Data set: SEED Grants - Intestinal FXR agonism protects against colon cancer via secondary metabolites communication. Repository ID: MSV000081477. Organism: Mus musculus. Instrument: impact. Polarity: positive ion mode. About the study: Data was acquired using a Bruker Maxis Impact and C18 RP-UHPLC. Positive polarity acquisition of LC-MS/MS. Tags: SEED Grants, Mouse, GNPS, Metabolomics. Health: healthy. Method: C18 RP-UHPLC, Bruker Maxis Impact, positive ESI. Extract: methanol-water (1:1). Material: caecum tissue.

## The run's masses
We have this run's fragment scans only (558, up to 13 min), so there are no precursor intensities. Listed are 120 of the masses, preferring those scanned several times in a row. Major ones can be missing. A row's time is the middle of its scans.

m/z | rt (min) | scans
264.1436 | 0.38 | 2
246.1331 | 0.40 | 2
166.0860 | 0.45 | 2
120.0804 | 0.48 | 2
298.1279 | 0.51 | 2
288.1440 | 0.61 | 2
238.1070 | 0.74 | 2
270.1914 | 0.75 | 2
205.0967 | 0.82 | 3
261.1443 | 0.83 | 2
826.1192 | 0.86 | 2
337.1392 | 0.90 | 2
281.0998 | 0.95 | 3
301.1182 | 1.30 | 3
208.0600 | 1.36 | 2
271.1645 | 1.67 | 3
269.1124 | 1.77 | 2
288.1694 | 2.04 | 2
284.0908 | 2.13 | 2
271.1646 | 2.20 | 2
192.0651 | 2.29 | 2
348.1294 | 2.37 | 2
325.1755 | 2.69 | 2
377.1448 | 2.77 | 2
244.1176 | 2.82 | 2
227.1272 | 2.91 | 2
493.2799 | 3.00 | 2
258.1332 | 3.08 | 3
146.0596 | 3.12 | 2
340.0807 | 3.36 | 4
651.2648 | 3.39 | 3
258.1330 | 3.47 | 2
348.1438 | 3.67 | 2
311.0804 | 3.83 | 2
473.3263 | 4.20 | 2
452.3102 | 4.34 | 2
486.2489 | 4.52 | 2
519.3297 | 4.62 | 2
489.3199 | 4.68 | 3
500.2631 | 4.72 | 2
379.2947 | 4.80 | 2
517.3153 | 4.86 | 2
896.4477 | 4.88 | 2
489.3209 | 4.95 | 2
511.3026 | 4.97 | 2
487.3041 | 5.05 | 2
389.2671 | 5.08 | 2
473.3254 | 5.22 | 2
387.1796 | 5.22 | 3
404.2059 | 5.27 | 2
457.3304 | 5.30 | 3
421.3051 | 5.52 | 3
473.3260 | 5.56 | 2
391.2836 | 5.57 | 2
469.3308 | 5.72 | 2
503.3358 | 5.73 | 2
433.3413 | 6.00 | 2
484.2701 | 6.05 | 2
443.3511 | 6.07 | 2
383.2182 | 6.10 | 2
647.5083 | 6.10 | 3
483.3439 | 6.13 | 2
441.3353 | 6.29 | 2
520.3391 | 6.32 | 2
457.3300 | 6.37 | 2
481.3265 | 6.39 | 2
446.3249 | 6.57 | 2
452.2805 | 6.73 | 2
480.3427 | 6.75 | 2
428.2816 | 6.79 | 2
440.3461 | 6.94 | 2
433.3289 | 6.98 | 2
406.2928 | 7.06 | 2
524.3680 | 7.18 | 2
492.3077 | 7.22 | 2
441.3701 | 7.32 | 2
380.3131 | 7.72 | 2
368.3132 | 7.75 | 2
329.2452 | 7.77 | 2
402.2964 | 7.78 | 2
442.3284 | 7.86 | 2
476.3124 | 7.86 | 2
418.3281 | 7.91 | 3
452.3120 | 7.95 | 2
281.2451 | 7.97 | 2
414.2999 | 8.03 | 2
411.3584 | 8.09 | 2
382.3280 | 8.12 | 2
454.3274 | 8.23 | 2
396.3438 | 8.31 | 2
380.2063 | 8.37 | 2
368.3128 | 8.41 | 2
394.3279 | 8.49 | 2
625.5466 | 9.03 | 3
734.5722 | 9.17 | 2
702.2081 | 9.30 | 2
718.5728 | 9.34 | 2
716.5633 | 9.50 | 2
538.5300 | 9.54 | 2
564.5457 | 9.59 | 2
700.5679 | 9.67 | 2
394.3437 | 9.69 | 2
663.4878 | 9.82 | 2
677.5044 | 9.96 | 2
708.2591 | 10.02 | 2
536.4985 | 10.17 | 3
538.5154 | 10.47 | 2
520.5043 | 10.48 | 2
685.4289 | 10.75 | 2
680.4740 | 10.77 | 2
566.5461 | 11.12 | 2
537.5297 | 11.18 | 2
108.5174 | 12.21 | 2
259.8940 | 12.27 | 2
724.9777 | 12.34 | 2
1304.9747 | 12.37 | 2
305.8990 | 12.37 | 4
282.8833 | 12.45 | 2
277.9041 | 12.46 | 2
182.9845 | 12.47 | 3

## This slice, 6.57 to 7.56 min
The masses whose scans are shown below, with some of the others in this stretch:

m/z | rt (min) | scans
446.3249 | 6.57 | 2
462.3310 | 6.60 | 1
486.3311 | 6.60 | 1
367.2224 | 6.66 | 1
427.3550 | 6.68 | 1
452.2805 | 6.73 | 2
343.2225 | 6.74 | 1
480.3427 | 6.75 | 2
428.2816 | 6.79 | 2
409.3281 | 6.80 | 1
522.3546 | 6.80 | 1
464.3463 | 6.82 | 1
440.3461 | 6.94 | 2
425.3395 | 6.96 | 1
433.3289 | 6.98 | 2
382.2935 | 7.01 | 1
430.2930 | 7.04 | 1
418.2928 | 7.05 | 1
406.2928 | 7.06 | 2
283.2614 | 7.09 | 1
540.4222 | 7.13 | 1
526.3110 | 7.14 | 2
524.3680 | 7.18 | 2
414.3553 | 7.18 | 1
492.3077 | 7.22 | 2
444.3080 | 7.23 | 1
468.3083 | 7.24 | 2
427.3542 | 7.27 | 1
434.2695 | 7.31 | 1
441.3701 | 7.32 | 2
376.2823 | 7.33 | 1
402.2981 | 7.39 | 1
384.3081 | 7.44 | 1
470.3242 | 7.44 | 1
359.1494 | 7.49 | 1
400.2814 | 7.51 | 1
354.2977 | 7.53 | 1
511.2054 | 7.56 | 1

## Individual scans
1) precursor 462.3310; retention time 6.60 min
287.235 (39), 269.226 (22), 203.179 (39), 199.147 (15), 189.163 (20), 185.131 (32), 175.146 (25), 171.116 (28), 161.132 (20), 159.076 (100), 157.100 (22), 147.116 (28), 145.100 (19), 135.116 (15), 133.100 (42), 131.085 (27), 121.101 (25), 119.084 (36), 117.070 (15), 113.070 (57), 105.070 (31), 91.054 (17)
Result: C26H44N3O4+; most likely C26H43N3O4 as [M+H]+. No structure assigned. (p = 0.94).
Annotated peaks: m/z 91.054 C7H7+; m/z 105.070 C8H9+; m/z 113.070 C5H9N2O+; m/z 117.070 C9H9+; m/z 119.084 C9H11+; m/z 121.101 C9H13+; m/z 131.085 C10H11+; m/z 133.100 C10H13+; m/z 135.116 C10H15+; m/z 145.100 C11H13+; m/z 147.116 C11H15+; m/z 157.100 C12H13+; m/z 159.076 C6H11N2O3+; m/z 161.132 C12H17+; m/z 171.116 C13H15+; m/z 175.146 C13H19+; m/z 185.131 C14H17+; m/z 189.163 C14H21+; m/z 199.147 C15H19+; m/z 203.179 C15H23+; m/z 269.226 C20H29+; m/z 287.235 C20H31O+

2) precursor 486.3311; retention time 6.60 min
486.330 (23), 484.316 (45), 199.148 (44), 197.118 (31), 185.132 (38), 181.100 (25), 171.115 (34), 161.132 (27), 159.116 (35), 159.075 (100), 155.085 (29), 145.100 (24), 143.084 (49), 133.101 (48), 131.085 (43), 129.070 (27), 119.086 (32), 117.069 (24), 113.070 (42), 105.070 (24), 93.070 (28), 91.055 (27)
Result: Tentative: FA 22:6 amide of citrulline (C28H43N3O4, [M+H]+).
Annotated peaks: m/z 91.055 C7H7+; m/z 93.070 C7H9+; m/z 105.070 C8H9+; m/z 113.070 C5H9N2O+; m/z 117.069 C9H9+; m/z 119.086 C9H11+; m/z 129.070 C10H9+; m/z 131.085 C10H11+; m/z 133.101 C10H13+; m/z 143.084 C11H11+; m/z 145.100 C11H13+; m/z 155.085 C12H11+; m/z 159.075 C6H11N2O3+; m/z 159.116 C12H15+; m/z 161.132 C12H17+; m/z 171.115 C13H15+; m/z 181.100 C14H13+; m/z 185.132 C14H17+; m/z 199.148 C15H19+; m/z 486.330 C28H44N3O4+ precursor

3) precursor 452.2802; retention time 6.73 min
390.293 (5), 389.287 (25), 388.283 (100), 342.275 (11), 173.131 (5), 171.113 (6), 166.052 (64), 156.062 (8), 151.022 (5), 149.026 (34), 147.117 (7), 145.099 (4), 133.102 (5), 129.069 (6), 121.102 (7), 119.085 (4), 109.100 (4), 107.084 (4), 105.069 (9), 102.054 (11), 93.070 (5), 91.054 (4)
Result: C25H42NO4S+; most likely C25H41NO4S as [M+H]+. No structure assigned. (p = 0.97). Class: Carboxylic acids and derivatives.
Annotated peaks: m/z 91.054 C7H7+; m/z 93.070 C7H9+; m/z 102.054 C4H8NO2+; m/z 105.069 C8H9+; m/z 107.084 C8H11+; m/z 121.102 C9H13+; m/z 129.069 C10H9+; m/z 133.102 C7H17S+; m/z 147.117 C11H15+; m/z 149.026 C5H9O3S+; m/z 151.022 C8H7OS+; m/z 166.052 C5H12NO3S+; m/z 173.131 C13H17+; m/z 342.275 C23H36NO+

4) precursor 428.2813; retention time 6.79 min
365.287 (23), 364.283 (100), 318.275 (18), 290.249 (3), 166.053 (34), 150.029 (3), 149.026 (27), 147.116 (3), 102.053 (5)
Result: C23H42NO4S+; most likely C23H41NO4S as [M+H]+. No structure assigned. (p = 0.97).
Annotated peaks: m/z 102.053 C4H8NO2+; m/z 149.026 C5H9O3S+; m/z 166.053 C5H12NO3S+; m/z 318.275 C21H36NO+

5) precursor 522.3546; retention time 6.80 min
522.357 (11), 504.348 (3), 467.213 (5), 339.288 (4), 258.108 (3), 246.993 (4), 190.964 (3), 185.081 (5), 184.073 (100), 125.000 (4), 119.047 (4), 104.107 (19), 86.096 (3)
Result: LPC 18:1, C26H52NO7P, [M+H]+; lysophosphatidylcholine by its class-specific fragments.
Annotated peaks: m/z 104.107 C5H14NO+; m/z 119.047 C8H7O+; m/z 125.000 C2H6O4P+; m/z 185.081 C9H13O4+; m/z 339.288 C21H39O3+; m/z 522.357 C26H53NO7P+ precursor

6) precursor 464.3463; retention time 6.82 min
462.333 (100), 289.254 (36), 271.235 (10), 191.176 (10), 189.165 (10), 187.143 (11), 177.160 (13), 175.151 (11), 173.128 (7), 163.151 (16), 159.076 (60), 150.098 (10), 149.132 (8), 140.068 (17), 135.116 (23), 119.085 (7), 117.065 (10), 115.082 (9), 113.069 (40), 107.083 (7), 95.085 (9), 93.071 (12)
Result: C26H46N3O4+; most likely C26H45N3O4 as [M+H]+. No structure assigned.

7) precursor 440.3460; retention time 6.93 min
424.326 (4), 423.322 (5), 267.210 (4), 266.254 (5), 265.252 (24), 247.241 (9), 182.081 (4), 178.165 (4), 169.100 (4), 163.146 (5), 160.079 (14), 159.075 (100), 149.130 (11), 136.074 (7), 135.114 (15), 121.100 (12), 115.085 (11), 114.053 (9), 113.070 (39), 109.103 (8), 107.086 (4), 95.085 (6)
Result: C24H45N3O4, [M+H]+: FA 18:1 amide of citrulline or an isomer (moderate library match).
Annotated peaks: m/z 95.085 C7H11+; m/z 107.086 C8H11+; m/z 113.070 C5H9N2O+; m/z 114.053 C5H8NO2+; m/z 115.085 C5H11N2O+; m/z 121.100 C9H13+; m/z 135.114 C10H15+; m/z 149.130 C11H17+; m/z 159.075 C6H11N2O3+; m/z 163.146 C12H19+; m/z 247.241 C18H31+; m/z 265.252 C18H33O+; m/z 423.322 C24H43N2O4+ loss of NH3

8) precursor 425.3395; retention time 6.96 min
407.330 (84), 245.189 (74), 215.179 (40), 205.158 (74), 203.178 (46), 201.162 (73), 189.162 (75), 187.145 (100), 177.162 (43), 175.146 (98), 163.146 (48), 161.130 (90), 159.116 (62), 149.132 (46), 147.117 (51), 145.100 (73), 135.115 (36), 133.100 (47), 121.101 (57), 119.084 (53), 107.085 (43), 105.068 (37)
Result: The ion is C29H45O2+. (p = 1.00).
Annotated peaks: m/z 105.068 C8H9+; m/z 107.085 C8H11+; m/z 119.084 C9H11+; m/z 121.101 C9H13+; m/z 133.100 C10H13+; m/z 135.115 C10H15+; m/z 145.100 C11H13+; m/z 147.117 C11H15+; m/z 149.132 C11H17+; m/z 159.116 C12H15+; m/z 161.130 C12H17+; m/z 163.146 C12H19+; m/z 175.146 C13H19+; m/z 177.162 C13H21+; m/z 187.145 C14H19+; m/z 189.162 C14H21+; m/z 201.162 C15H21+; m/z 203.178 C15H23+; m/z 205.158 C14H21O+; m/z 215.179 C16H23+; m/z 245.189 C17H25O+; m/z 407.330 C29H43O+ loss of H2O

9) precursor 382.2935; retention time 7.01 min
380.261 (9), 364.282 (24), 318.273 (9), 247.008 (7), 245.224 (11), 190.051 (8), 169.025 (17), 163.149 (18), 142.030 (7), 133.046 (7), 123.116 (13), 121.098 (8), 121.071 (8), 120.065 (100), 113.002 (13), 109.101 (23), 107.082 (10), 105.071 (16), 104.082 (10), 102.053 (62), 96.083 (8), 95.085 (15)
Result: The ion is C22H40NO4+. (p = 0.99). Class: Carboxylic acids and derivatives.
Annotated peaks: m/z 95.085 C7H11+; m/z 102.053 C4H8NO2+; m/z 105.071 C8H9+; m/z 109.101 C8H13+; m/z 120.065 C4H10NO3+; m/z 123.116 C9H15+; m/z 245.224 C18H29+; m/z 364.282 C22H38NO3+ loss of H2O

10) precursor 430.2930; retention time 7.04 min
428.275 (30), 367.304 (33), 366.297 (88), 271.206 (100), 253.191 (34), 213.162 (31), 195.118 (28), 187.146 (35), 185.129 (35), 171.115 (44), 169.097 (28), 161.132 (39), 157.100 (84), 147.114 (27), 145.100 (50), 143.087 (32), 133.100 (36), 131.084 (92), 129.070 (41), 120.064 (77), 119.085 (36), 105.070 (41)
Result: C26H40NO4+; most likely C26H39NO4 as [M+H]+. No structure assigned. (p = 0.82).
Annotated peaks: m/z 105.070 C8H9+; m/z 119.085 C9H11+; m/z 120.064 C4H10NO3+; m/z 129.070 C10H9+; m/z 131.084 C10H11+; m/z 133.100 C10H13+; m/z 145.100 C11H13+; m/z 157.100 C12H13+; m/z 161.132 C12H17+; m/z 171.115 C13H15+; m/z 185.129 C14H17+; m/z 187.146 C14H19+; m/z 213.162 C16H21+; m/z 253.191 C19H25+; m/z 271.206 C19H27O+

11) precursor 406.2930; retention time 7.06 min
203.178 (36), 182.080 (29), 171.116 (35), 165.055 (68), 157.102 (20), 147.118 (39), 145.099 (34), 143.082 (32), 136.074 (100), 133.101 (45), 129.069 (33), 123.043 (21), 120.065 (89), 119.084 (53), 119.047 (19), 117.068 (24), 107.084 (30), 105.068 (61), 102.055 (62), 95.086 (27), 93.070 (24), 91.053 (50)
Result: Likely Tyr-C15:0, CCCCCCCCCCCCCCC(=O)NC(Cc1ccc(O)cc1)C(=O)O or a close isomer (C24H39NO4, [M+H]+). (p = 0.80). Class: Carboxylic acids and derivatives.
Annotated peaks: m/z 91.053 C7H7+; m/z 93.070 C7H9+; m/z 95.086 C7H11+; m/z 102.055 C4H8NO2+; m/z 105.068 C8H9+; m/z 107.084 C8H11+; m/z 117.068 C9H9+; m/z 119.047 C8H7O+; m/z 119.084 C9H11+; m/z 120.065 C4H10NO3+; m/z 123.043 C7H7O2+; m/z 129.069 C10H9+; m/z 133.101 C10H13+; m/z 136.074 C8H10NO+; m/z 145.099 C11H13+; m/z 147.118 C11H15+; m/z 157.102 C12H13+; m/z 165.055 C9H9O3+; m/z 171.116 C13H15+; m/z 182.080 C9H12NO3+; m/z 203.178 C15H23+

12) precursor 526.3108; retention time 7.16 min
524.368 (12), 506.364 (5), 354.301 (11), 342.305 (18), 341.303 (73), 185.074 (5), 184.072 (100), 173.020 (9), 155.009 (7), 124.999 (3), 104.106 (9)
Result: Tentatively the lipid LPS 18:0 (C24H48NO9P, [M+H]+). (p = 0.58).
Annotated peaks: m/z 104.106 C5H14NO+; m/z 155.009 C3H8O5P+; m/z 184.072 C5H15NO4P+; m/z 341.303 C21H41O3+; m/z 354.301 C21H40NO3+

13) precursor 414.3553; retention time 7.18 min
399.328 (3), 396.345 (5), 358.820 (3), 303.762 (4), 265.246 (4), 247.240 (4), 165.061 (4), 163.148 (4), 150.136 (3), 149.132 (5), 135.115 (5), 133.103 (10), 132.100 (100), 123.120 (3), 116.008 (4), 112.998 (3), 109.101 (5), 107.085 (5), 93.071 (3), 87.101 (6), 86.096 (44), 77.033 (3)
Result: The ion is C24H48NO4+. (p = 1.00). Class: Carboxylic acids and derivatives.
Annotated peaks: m/z 86.096 C5H12N+; m/z 107.085 C8H11+; m/z 109.101 C8H13+; m/z 132.100 C6H14NO2+; m/z 135.115 C10H15+; m/z 149.132 C11H17+; m/z 396.345 C24H46NO3+ loss of H2O

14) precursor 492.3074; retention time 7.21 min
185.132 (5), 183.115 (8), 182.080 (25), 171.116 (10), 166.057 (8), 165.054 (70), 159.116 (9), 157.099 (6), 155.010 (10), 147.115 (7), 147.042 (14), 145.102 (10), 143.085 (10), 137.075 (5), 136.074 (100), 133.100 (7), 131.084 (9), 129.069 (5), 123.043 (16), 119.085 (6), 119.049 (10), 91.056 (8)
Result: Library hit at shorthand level: FA 22:6 amide of tyrosine | C31H41NO4 | [M+H]+.
Annotated peaks: m/z 119.049 C8H7O+; m/z 119.085 C9H11+; m/z 123.043 C7H7O2+; m/z 129.069 C10H9+; m/z 131.084 C10H11+; m/z 133.100 C10H13+; m/z 136.074 C8H10NO+; m/z 143.085 C11H11+; m/z 145.102 C11H13+; m/z 147.042 C9H7O2+; m/z 147.115 C11H15+; m/z 157.099 C12H13+; m/z 159.116 C12H15+; m/z 165.054 C9H9O3+; m/z 171.116 C13H15+; m/z 182.080 C9H12NO3+; m/z 183.115 C14H15+; m/z 185.132 C14H17+

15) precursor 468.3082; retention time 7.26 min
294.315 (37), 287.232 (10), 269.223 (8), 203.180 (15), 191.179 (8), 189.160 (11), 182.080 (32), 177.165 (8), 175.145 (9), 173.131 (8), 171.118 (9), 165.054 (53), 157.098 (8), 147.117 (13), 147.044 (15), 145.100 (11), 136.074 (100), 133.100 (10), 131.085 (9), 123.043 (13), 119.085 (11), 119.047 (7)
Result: Tentative: FA 20:4 amide of tyrosine (C29H41NO4, [M+H]+). Belongs to N-acyl amide.
Annotated peaks: m/z 119.047 C8H7O+; m/z 119.085 C9H11+; m/z 123.043 C7H7O2+; m/z 131.085 C10H11+; m/z 133.100 C10H13+; m/z 136.074 C8H10NO+; m/z 145.100 C11H13+; m/z 147.044 C9H7O2+; m/z 147.117 C11H15+; m/z 157.098 C12H13+; m/z 165.054 C9H9O3+; m/z 173.131 C13H17+; m/z 175.145 C13H19+; m/z 182.080 C9H12NO3+; m/z 203.180 C15H23+; m/z 269.223 C20H29+; m/z 287.232 C20H31O+

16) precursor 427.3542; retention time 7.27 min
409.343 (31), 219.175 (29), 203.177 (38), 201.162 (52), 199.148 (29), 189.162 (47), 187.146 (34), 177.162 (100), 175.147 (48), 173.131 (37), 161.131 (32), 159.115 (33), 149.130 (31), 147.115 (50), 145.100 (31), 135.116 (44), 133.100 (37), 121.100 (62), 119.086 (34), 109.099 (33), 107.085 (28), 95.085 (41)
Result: The ion is C29H47O2+. (p = 1.00).
Annotated peaks: m/z 95.085 C7H11+; m/z 107.085 C8H11+; m/z 119.086 C9H11+; m/z 121.100 C9H13+; m/z 133.100 C10H13+; m/z 135.116 C10H15+; m/z 145.100 C11H13+; m/z 147.115 C11H15+; m/z 149.130 C11H17+; m/z 159.115 C12H15+; m/z 161.131 C12H17+; m/z 173.131 C13H17+; m/z 175.147 C13H19+; m/z 177.162 C13H21+; m/z 187.146 C14H19+; m/z 189.162 C14H21+; m/z 199.148 C15H19+; m/z 201.162 C15H21+; m/z 203.177 C15H23+; m/z 219.175 C15H23O+; m/z 409.343 C29H45O+ loss of H2O

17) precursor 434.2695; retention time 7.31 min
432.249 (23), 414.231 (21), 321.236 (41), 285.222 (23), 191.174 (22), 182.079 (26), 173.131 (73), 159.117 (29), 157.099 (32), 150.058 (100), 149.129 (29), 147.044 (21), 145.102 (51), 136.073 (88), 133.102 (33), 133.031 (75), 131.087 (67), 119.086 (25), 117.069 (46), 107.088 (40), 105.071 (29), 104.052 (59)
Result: C25H40NO3S+; most likely C25H39NO3S as [M+H]+. No structure assigned. (p = 0.80). Class: Carboxylic acids and derivatives.
Annotated peaks: m/z 104.052 C4H10NS+; m/z 105.071 C5H13S+; m/z 117.069 C9H9+; m/z 119.086 C9H11+; m/z 131.087 C7H15S+; m/z 133.031 C5H9O2S+; m/z 133.102 C7H17S+; m/z 136.073 C8H10NO+; m/z 147.044 C9H7O2+; m/z 150.058 C5H12NO2S+; m/z 157.099 C12H13+; m/z 159.117 C12H15+; m/z 173.131 C13H17+; m/z 182.079 C9H12NO3+

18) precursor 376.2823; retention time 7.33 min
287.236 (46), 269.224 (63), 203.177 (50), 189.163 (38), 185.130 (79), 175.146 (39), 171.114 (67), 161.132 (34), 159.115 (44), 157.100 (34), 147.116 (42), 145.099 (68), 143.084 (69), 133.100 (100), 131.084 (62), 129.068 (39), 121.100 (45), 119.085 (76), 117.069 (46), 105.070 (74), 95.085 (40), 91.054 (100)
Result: Tentatively the lipid FA 20:4 amide of alanine (C23H37NO3, [M+H]+). (p = 0.60).
Annotated peaks: m/z 91.054 C7H7+; m/z 95.085 C7H11+; m/z 105.070 C8H9+; m/z 117.069 C9H9+; m/z 119.085 C9H11+; m/z 121.100 C9H13+; m/z 129.068 C10H9+; m/z 131.084 C10H11+; m/z 133.100 C10H13+; m/z 143.084 C11H11+; m/z 145.099 C11H13+; m/z 147.116 C11H15+; m/z 157.100 C12H13+; m/z 159.115 C12H15+; m/z 161.132 C12H17+; m/z 171.114 C13H15+; m/z 175.146 C13H19+; m/z 185.130 C14H17+; m/z 189.163 C14H21+; m/z 203.177 C15H23+; m/z 269.224 C20H29+; m/z 287.236 C20H31O+ loss of C3H7NO2

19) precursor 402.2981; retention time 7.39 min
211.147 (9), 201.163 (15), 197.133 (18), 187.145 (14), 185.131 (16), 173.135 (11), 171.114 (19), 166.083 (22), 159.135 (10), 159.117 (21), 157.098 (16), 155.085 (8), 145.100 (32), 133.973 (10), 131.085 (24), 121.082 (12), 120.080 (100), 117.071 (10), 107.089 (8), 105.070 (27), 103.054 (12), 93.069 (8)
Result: Probably FA 16:1 amide of phenylalanine, C25H39NO3, as [M+H]+. (p = 0.77).
Annotated peaks: m/z 93.069 C7H9+; m/z 103.054 C8H7+; m/z 105.070 C8H9+; m/z 120.080 C8H10N+; m/z 131.085 C10H11+; m/z 145.100 C11H13+; m/z 155.085 C12H11+; m/z 159.117 C12H15+; m/z 159.135 C9H19O2+; m/z 171.114 C13H15+; m/z 185.131 C14H17+; m/z 187.145 C14H19+; m/z 197.133 C15H17+; m/z 201.163 C15H21+; m/z 211.147 C16H19+

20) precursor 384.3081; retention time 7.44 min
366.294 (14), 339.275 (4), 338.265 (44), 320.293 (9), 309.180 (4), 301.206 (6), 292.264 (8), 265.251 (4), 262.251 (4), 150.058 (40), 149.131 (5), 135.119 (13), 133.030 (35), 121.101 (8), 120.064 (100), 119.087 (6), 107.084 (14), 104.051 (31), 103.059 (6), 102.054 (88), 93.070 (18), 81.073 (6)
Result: The ion is C22H42NO4+. (p = 1.00). Class: Carboxylic acids and derivatives.
Annotated peaks: m/z 93.070 C7H9+; m/z 102.054 C4H8NO2+; m/z 107.084 C8H11+; m/z 119.087 C9H11+; m/z 120.064 C4H10NO3+; m/z 121.101 C9H13+; m/z 149.131 C11H17+; m/z 262.251 C18H32N+; m/z 265.251 C18H33O+; m/z 292.264 C19H34NO+ loss of C3H8O3; m/z 320.293 C21H38NO+ loss of CH2O2 + H2O; m/z 338.265 C20H36NO3+ loss of C2H6O; m/z 366.294 C22H40NO3+ loss of H2O

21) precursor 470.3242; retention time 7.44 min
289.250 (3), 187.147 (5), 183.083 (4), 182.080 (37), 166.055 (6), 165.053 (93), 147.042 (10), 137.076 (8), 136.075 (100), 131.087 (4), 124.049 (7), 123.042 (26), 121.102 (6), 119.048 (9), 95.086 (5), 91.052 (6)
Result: C29H44NO4+; most likely C29H43NO4 as [M+H]+. No structure assigned. (p = 0.98).
Annotated peaks: m/z 91.052 C7H7+; m/z 95.086 C7H11+; m/z 119.048 C8H7O+; m/z 123.042 C7H7O2+; m/z 136.075 C8H10NO+; m/z 147.042 C9H7O2+; m/z 165.053 C9H9O3+; m/z 182.080 C9H12NO3+; m/z 187.147 C14H19+

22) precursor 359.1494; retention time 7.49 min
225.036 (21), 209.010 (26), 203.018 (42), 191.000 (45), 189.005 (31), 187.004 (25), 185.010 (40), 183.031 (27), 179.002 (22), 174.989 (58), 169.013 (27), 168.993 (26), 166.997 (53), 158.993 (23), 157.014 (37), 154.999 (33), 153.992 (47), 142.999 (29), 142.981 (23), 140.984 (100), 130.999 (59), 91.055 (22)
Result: Likely metal adduct ion. (p = 0.66)

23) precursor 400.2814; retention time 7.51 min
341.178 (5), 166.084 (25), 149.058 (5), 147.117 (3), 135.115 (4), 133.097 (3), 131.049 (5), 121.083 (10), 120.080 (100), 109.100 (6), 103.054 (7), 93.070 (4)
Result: C25H38NO3+; most likely C25H37NO3 as [M+H]+. No structure assigned. (p = 0.89). Class: Carboxylic acids and derivatives.
Annotated peaks: m/z 103.054 C8H7+; m/z 109.100 C8H13+; m/z 120.080 C8H10N+; m/z 131.049 C9H7O+; m/z 149.058 C9H9O2+; m/z 166.084 C9H12NO2+

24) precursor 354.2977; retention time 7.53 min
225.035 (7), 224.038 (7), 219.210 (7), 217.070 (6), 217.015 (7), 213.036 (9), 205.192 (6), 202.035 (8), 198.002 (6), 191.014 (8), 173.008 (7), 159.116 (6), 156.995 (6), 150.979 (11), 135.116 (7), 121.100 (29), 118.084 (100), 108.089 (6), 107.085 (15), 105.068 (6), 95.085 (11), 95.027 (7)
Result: C21H40NO3+; most likely C21H39NO3 as [M+H]+. No structure assigned. (p = 0.90). Class: Carboxylic acids and derivatives.
Annotated peaks: m/z 95.085 C7H11+; m/z 105.068 C8H9+; m/z 107.085 C8H11+; m/z 118.084 C5H12NO2+; m/z 121.100 C9H13+; m/z 135.116 C10H15+; m/z 159.116 C12H15+; m/z 205.192 C15H25+; m/z 219.210 C16H27+

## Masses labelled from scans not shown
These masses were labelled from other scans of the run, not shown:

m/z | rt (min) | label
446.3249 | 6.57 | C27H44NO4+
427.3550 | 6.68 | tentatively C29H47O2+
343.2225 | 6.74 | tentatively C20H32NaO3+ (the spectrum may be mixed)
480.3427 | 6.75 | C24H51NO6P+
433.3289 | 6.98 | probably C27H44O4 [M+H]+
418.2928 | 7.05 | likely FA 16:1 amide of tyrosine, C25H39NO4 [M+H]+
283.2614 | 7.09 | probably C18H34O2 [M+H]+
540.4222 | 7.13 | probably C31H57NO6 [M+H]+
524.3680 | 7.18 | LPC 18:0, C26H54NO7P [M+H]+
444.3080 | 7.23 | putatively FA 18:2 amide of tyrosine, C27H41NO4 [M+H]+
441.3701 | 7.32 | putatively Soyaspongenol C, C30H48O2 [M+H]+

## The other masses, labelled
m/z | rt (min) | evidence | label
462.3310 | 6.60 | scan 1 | probably C26H43N3O4 [M+H]+
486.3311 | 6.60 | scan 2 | tentatively FA 22:6 amide of citrulline or an isomer, C28H43N3O4 [M+H]+
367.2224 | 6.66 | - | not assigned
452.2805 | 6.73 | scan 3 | probably C25H41NO4S [M+H]+
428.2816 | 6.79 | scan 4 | probably C23H41NO4S [M+H]+
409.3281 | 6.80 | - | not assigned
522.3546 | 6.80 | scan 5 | LPC 18:1, C26H52NO7P [M+H]+
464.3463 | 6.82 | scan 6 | probably C26H45N3O4 [M+H]+
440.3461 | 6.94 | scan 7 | tentatively FA 18:1 amide of citrulline or an isomer, C24H45N3O4 [M+H]+
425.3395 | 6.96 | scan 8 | C29H45O2+
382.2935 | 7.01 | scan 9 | C22H40NO4+
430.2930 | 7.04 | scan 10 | probably C26H39NO4 [M+H]+
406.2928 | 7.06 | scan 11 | likely Tyr-C15:0 or an isomer, C24H39NO4 [M+H]+
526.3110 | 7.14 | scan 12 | tentatively LPS 18:0, C24H48NO9P [M+H]+
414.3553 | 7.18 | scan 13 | C24H48NO4+
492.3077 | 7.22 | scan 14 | putatively FA 22:6 amide of tyrosine, C31H41NO4 [M+H]+
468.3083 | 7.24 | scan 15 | tentatively FA 20:4 amide of tyrosine or an isomer, C29H41NO4 [M+H]+
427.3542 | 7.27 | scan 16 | C29H47O2+
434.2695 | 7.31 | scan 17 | probably C25H39NO3S [M+H]+
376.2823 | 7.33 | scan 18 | tentatively FA 20:4 amide of alanine, C23H37NO3 [M+H]+
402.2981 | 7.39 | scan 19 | likely FA 16:1 amide of phenylalanine, C25H39NO3 [M+H]+
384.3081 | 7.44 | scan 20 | C22H42NO4+
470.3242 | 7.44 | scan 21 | probably C29H43NO4 [M+H]+
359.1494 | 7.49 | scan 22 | probably a metal adduct ion
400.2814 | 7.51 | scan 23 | probably C25H37NO3 [M+H]+
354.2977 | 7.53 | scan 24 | probably C21H39NO3 [M+H]+
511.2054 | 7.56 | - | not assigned